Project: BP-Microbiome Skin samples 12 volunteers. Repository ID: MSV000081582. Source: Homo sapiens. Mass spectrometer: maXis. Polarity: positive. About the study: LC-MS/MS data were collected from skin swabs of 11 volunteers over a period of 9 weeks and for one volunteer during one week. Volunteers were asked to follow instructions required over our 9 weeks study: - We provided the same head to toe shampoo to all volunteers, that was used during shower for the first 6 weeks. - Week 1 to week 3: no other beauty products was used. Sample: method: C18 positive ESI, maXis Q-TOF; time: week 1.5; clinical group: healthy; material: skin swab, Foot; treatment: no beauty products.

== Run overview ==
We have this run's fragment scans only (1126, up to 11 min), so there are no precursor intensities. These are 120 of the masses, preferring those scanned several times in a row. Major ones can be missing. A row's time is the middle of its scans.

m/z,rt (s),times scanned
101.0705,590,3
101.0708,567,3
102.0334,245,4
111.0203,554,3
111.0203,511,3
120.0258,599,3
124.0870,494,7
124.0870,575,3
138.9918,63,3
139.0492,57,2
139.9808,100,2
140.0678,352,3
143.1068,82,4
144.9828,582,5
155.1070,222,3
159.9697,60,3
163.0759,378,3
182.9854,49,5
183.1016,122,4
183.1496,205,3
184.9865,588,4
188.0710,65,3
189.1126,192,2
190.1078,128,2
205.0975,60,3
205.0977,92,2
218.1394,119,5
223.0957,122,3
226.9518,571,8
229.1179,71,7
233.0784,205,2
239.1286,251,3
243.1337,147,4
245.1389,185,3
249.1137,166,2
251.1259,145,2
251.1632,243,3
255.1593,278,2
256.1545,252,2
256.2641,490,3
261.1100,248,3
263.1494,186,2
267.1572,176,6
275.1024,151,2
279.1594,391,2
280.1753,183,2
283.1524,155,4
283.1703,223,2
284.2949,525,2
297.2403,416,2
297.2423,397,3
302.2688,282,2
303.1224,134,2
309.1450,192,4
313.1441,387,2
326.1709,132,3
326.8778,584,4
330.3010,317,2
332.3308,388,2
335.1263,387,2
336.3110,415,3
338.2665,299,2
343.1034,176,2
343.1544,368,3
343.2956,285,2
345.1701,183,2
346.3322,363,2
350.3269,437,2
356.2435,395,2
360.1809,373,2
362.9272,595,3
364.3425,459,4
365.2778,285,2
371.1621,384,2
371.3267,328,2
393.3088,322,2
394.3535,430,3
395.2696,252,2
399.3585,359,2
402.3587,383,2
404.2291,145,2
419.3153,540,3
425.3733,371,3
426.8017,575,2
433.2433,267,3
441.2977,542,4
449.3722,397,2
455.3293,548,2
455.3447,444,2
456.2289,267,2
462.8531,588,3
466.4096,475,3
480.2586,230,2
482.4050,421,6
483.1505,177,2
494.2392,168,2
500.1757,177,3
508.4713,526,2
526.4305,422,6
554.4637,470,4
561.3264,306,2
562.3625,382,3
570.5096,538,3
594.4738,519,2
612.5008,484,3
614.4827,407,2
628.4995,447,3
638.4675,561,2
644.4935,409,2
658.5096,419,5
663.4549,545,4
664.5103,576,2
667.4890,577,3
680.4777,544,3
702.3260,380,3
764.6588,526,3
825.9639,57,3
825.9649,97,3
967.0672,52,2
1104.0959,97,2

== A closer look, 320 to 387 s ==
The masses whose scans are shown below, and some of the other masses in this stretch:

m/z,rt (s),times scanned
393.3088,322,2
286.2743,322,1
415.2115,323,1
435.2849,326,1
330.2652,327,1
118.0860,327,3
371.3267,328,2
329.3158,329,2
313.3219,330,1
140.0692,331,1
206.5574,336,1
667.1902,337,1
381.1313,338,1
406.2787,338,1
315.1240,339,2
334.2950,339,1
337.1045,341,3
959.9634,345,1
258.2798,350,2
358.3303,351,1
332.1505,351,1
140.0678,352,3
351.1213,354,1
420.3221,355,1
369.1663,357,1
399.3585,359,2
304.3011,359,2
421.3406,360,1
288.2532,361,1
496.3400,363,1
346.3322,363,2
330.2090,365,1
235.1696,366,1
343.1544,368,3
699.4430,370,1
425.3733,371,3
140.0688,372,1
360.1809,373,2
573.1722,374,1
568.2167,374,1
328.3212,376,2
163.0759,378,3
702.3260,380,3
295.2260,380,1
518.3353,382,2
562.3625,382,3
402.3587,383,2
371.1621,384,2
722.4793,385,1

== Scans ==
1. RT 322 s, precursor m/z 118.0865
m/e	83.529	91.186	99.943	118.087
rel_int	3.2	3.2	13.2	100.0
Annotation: Ion formula C5H12NO2+; adduct and structure open. This scan alone may not settle the call.

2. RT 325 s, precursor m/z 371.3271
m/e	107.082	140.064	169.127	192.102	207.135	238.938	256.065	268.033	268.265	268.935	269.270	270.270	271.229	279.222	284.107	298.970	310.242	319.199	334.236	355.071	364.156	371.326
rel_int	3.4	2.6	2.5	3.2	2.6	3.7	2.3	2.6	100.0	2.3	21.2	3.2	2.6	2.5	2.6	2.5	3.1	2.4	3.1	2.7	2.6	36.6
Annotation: Ion formula probably C21H43N2O3+.
Fragment ions:
- 268.265 C17H34NO+
- 371.326 C21H43N2O3+ precursor

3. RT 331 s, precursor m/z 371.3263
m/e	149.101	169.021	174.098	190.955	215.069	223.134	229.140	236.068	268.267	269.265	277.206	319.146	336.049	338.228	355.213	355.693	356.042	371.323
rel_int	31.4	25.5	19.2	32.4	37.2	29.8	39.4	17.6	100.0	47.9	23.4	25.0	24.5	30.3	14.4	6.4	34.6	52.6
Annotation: Ion formula probably C21H43N2O3+. This scan alone may not settle the call. Some main peaks are unassigned, so the spectrum may be mixed.

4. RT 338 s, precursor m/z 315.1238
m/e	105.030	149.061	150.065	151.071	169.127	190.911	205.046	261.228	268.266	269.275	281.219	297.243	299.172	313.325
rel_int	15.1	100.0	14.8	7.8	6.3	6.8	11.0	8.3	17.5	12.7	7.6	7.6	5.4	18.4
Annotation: Ion formula C18H19O5+; adduct and structure open. This scan alone may not settle the call. Some main peaks are unassigned, so the spectrum may be mixed.

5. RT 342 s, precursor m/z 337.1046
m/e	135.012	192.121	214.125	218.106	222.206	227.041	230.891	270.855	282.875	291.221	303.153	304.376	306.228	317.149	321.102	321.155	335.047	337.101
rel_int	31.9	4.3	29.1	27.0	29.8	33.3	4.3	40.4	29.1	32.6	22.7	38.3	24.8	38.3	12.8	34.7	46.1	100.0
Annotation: Ion formula probably C18H18NaO5+. Another ion of the same compound would help confirm this. Some main peaks are unassigned, so the spectrum may be mixed.

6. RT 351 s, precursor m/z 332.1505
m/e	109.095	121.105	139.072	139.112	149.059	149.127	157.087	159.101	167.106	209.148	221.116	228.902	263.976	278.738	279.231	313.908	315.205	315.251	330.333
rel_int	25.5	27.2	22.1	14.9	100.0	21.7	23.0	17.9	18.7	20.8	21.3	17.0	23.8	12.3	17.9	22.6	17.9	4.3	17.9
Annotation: Ion formula probably C18H22NO5+. This scan alone may not settle the call.

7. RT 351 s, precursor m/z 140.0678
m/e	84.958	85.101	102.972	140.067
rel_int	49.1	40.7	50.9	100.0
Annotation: Ion formula probably C5H11NNaO2+. Another ion of the same compound would help confirm this.

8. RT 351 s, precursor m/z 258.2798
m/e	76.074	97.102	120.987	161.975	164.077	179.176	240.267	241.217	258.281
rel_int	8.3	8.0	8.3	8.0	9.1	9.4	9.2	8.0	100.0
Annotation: Ion formula probably C16H36NO+.

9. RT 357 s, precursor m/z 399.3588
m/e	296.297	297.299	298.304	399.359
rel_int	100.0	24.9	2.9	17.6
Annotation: [M+H]+ of C23H46N2O3; probably pendecamaine, CCCCCCCCCCCCCCCC(=O)NCCC[N+](C)(C)CC(=O)[O-] or a near isomer. This scan alone may not settle the call.
Fragment ions:
- 296.297 C19H38NO+
- 399.359 C23H47N2O3+ precursor

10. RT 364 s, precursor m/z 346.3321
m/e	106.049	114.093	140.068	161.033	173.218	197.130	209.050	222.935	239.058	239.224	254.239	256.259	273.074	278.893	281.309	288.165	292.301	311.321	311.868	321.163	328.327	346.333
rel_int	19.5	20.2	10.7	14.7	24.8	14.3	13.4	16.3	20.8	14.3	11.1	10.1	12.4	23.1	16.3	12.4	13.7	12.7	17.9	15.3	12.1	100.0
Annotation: Ion formula C20H44NO3+; adduct and structure open. This scan alone may not settle the call.

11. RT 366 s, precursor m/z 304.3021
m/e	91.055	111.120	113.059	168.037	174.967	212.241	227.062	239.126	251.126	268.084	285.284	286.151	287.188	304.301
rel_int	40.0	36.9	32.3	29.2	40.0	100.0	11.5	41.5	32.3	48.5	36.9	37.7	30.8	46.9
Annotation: Ion formula C21H38N+; adduct and structure open. This scan alone may not settle the call. Some main peaks are unassigned, so the spectrum may be mixed.

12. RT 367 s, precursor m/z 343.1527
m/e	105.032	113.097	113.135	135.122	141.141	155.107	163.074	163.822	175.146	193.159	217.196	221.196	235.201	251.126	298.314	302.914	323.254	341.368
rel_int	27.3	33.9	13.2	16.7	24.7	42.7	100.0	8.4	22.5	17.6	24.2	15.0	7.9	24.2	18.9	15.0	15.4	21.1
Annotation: [M+H]+ of C20H22O5; best candidate, uncertain: Di(propylene glycol) dibenzoate, CC(COCC(C)OC(=O)c1ccccc1)OC(=O)c1ccccc1.

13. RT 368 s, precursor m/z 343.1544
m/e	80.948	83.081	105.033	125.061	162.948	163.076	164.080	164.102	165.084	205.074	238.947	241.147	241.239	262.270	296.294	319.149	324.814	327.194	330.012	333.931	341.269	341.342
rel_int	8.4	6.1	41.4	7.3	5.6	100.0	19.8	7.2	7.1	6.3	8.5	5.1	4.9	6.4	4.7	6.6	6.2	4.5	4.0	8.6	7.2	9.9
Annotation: [M+H]+ of C20H22O5; best candidate, uncertain: Di(propylene glycol) dibenzoate, CC(COCC(C)OC(=O)c1ccccc1)OC(=O)c1ccccc1. This scan alone may not settle the call.
Fragment ions:
- 105.033 C7H5O+
- 163.076 C10H11O2+
Chance of each structure for C20H22O5 [M+H]+:
- Di(propylene glycol) dibenzoate, CC(COCC(C)OC(=O)c1ccccc1)OC(=O)c1ccccc1 (56%)
- 2-(2-benzoyloxypropoxy)propyl benzoate, CC(COC(=O)c1ccccc1)OCC(C)OC(=O)c1ccccc1 (7%)
- 3-(3-benzoyloxypropoxy)propyl benzoate, O=C(OCCCOCCCOC(=O)c1ccccc1)c1ccccc1 (5%)
- something else (32%)

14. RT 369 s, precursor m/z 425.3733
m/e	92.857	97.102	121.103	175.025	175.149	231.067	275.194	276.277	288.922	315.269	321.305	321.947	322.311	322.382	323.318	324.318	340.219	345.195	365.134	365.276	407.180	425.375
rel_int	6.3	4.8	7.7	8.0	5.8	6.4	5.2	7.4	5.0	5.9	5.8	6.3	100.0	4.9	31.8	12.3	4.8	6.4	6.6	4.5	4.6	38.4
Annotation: Ion formula probably C25H49N2O3+.
Fragment ions:
- 97.102 C7H13+
- 175.149 C13H19+
- 315.269 C22H35O+
- 322.311 C21H40NO+
- 425.375 C25H49N2O3+ precursor
Chance of each structure:
- CCCCCCCCC=CCCCCCCCC(=O)NCCC[N+](C)(C)CC(=O)[O-] as [M+H]+ (38%)
- CCCCCCCCC=CCCCCCCCC(=O)NCCC[N+](C)(C)CC(=O)O as [M]+ (6%)
- something else (56%)

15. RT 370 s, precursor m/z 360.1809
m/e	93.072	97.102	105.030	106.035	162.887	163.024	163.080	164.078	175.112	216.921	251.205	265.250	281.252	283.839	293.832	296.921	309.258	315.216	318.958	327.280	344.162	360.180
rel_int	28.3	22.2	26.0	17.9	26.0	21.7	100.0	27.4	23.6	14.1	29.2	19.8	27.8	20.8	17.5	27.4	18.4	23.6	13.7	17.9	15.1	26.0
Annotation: Appears at about the same time as scan 12, and the two masses fit one molecule, C20H22O5, as [M+H]+ there and [M+NH4]+ here. So this ion is probably C20H26NO5+.

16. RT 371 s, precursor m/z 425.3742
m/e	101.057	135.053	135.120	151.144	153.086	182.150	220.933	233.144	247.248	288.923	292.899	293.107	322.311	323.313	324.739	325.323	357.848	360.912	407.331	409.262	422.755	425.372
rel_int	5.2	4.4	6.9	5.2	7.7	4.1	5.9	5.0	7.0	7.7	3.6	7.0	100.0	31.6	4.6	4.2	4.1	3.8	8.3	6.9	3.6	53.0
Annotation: Ion formula probably C25H49N2O3+. Class: Carboxylic acids and derivatives.
Fragment ions:
- 322.311 C21H40NO+
- 325.323 C20H41N2O+
- 425.372 C25H49N2O3+ precursor
Chance of each structure for C25H48N2O3 [M+H]+:
- CCCCCCCCC=CCCCCCCCC(=O)NCCC[N+](C)(C)CC(=O)[O-] (45%)
- something else (55%)

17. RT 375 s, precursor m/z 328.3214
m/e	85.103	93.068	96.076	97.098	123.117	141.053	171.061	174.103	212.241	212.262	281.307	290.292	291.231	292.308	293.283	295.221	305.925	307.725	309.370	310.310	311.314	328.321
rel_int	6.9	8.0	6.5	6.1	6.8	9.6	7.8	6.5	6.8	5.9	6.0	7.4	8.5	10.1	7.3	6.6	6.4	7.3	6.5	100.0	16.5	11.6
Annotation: Likely formula C20H41NO2 ([M+H]+, ion C20H42NO2+).
Fragment ions:
- 123.117 C9H15+
- 293.283 C20H37O+ loss of H2O + NH3
- 310.310 C20H40NO+ loss of H2O
- 328.321 C20H42NO2+ precursor

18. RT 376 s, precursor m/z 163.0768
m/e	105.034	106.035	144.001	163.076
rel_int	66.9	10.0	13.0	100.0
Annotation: Likely formula C10H10O2 ([M+H]+, ion C10H11O2+). This scan alone may not settle the call.
Fragment ions:
- 105.034 C7H5O+ loss of C3H6O
- 163.076 C10H11O2+ precursor
Chance of each structure:
- Allyl benzoate, C=CCOC(=O)c1ccccc1 as [M+H]+ (39%)
- Benzoylacetone, CC(=O)CC(=O)c1ccccc1 as [M+H]+ (10%)
- 2-hydroxypropyl benzoate, CC(O)COC(=O)c1ccccc1 as [M+H-H2O]+ (7%)
- something else (44%)

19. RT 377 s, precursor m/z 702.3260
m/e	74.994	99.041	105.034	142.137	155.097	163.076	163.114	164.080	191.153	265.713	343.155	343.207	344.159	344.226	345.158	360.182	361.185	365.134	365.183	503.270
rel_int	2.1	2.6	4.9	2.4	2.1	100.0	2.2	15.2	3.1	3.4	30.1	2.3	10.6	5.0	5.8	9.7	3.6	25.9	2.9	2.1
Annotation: Likely formula C20H22O5 ([2M+NH4]+, ion C40H48NO10+). Another ion of the same compound would help confirm this.
Fragment ions:
- 105.034 C7H5O+
- 163.076 C10H11O2+
- 343.155 C20H23O5+
- 360.182 C20H26NO5+
- 365.134 C29H17+

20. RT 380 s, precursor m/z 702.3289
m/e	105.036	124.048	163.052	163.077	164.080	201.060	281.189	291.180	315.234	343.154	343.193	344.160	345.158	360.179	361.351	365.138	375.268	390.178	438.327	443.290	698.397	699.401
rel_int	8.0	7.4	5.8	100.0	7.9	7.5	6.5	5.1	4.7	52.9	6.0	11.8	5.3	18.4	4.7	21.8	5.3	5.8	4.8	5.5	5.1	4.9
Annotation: Ion formula probably C40H48NO10+. Another ion of the same compound would help confirm this.

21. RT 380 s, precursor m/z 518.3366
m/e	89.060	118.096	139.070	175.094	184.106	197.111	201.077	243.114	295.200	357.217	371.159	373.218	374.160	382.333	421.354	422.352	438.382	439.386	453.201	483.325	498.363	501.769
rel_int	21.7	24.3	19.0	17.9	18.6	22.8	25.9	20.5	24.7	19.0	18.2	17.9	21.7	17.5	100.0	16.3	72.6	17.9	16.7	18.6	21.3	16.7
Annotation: Mass differences fit SO3 to 438.382. Fragments with one fitting formula: 118.096 C4H12N3O+, 89.060 C4H9O2+. No confident formula. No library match.

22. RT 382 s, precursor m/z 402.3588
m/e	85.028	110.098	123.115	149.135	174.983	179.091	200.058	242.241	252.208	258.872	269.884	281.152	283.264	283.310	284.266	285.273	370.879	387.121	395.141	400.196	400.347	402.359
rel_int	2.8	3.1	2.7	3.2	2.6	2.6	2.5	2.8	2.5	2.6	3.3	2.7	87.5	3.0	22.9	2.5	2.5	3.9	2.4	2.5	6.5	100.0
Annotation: [M]+ of C23H48NO4; a weak lead is 2-hexadecanoyloxyethyl-bis(2-hydroxyethyl)-methylazanium, CCCCCCCCCCCCCCCC(=O)OCC[N+](C)(CCO)CCO or something close to it. This scan alone may not settle the call.
Fragment ions:
- 283.264 C18H35O2+
- 402.359 C23H48NO4+ precursor

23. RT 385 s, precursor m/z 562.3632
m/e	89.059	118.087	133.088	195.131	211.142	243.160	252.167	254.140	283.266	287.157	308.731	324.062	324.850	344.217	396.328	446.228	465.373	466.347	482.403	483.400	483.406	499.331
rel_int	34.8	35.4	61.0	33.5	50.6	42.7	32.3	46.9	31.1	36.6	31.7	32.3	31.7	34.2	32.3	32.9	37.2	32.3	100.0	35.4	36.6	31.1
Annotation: Fragments with one fitting formula: 118.087 C5H12NO2+, 89.059 C4H9O2+. No confident formula. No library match.

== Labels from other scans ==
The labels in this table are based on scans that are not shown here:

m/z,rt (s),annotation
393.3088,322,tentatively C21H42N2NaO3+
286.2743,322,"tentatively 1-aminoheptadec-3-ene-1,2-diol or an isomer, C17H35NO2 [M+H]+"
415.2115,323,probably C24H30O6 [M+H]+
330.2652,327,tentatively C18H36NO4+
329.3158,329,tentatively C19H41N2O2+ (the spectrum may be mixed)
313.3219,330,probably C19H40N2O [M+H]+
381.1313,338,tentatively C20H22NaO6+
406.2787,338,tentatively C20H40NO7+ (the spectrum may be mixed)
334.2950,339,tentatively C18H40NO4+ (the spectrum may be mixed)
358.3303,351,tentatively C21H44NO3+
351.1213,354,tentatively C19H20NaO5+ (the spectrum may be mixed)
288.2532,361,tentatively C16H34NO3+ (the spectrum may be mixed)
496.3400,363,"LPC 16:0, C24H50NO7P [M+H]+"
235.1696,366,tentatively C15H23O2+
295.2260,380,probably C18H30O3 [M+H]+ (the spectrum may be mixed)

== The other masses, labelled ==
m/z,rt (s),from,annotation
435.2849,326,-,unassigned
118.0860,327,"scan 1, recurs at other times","probably C5H12NO2+ (perhaps background, or a peak's tail)"
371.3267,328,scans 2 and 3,tentatively C21H43N2O3+
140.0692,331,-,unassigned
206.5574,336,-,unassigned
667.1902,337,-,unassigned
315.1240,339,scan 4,probably C18H19O5+ (the spectrum may be mixed)
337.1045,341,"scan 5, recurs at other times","tentatively C18H18NaO5+ (the spectrum may be mixed) (perhaps background, or a peak's tail)"
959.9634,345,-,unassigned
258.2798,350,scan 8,tentatively C16H36NO+
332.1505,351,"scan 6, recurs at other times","tentatively C18H22NO5+ (perhaps background, or a peak's tail)"
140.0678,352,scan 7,tentatively C5H11NNaO2+
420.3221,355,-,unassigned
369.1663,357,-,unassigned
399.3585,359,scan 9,"likely pendecamaine or an isomer, C23H46N2O3 [M+H]+, usually a lab contaminant"
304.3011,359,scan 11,probably C21H38N+ (the spectrum may be mixed)
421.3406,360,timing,"probably [M+Na]+ of the molecule that gives 399.3585 (likely pendecamaine or an isomer), usually a lab contaminant"
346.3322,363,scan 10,probably C20H44NO3+
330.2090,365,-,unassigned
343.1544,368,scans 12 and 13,"tentatively Di(propylene glycol) dibenzoate, C20H22O5 [M+H]+, usually a lab contaminant"
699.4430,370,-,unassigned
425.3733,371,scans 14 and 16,tentatively C25H49N2O3+
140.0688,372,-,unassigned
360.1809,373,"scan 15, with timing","probably [M+NH4]+ of the molecule that gives 343.1544 (tentatively Di(propylene glycol) dibenzoate), usually a lab contaminant"
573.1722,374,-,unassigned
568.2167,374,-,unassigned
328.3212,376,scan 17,probably C20H41NO2 [M+H]+
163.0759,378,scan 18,probably C10H10O2 [M+H]+
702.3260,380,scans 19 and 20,probably C20H22O5 [2M+NH4]+
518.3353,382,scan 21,unassigned
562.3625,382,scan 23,unassigned
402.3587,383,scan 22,"tentatively 2-hexadecanoyloxyethyl-bis(2-hydroxyethyl)-methylazanium or an isomer, C23H48NO4 [M]+, usually a lab contaminant"
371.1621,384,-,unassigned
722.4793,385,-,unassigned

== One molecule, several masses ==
- At 359 s, 2 masses probably come from one molecule, likely pendecamaine or an isomer (C23H46N2O3), usually a lab contaminant: 399.3585 [M+H]+ and 421.3406 [M+Na]+.
- At 368 s, 2 masses probably come from one molecule, tentatively Di(propylene glycol) dibenzoate (C20H22O5), usually a lab contaminant: 343.1544 [M+H]+ and 360.1809 [M+NH4]+.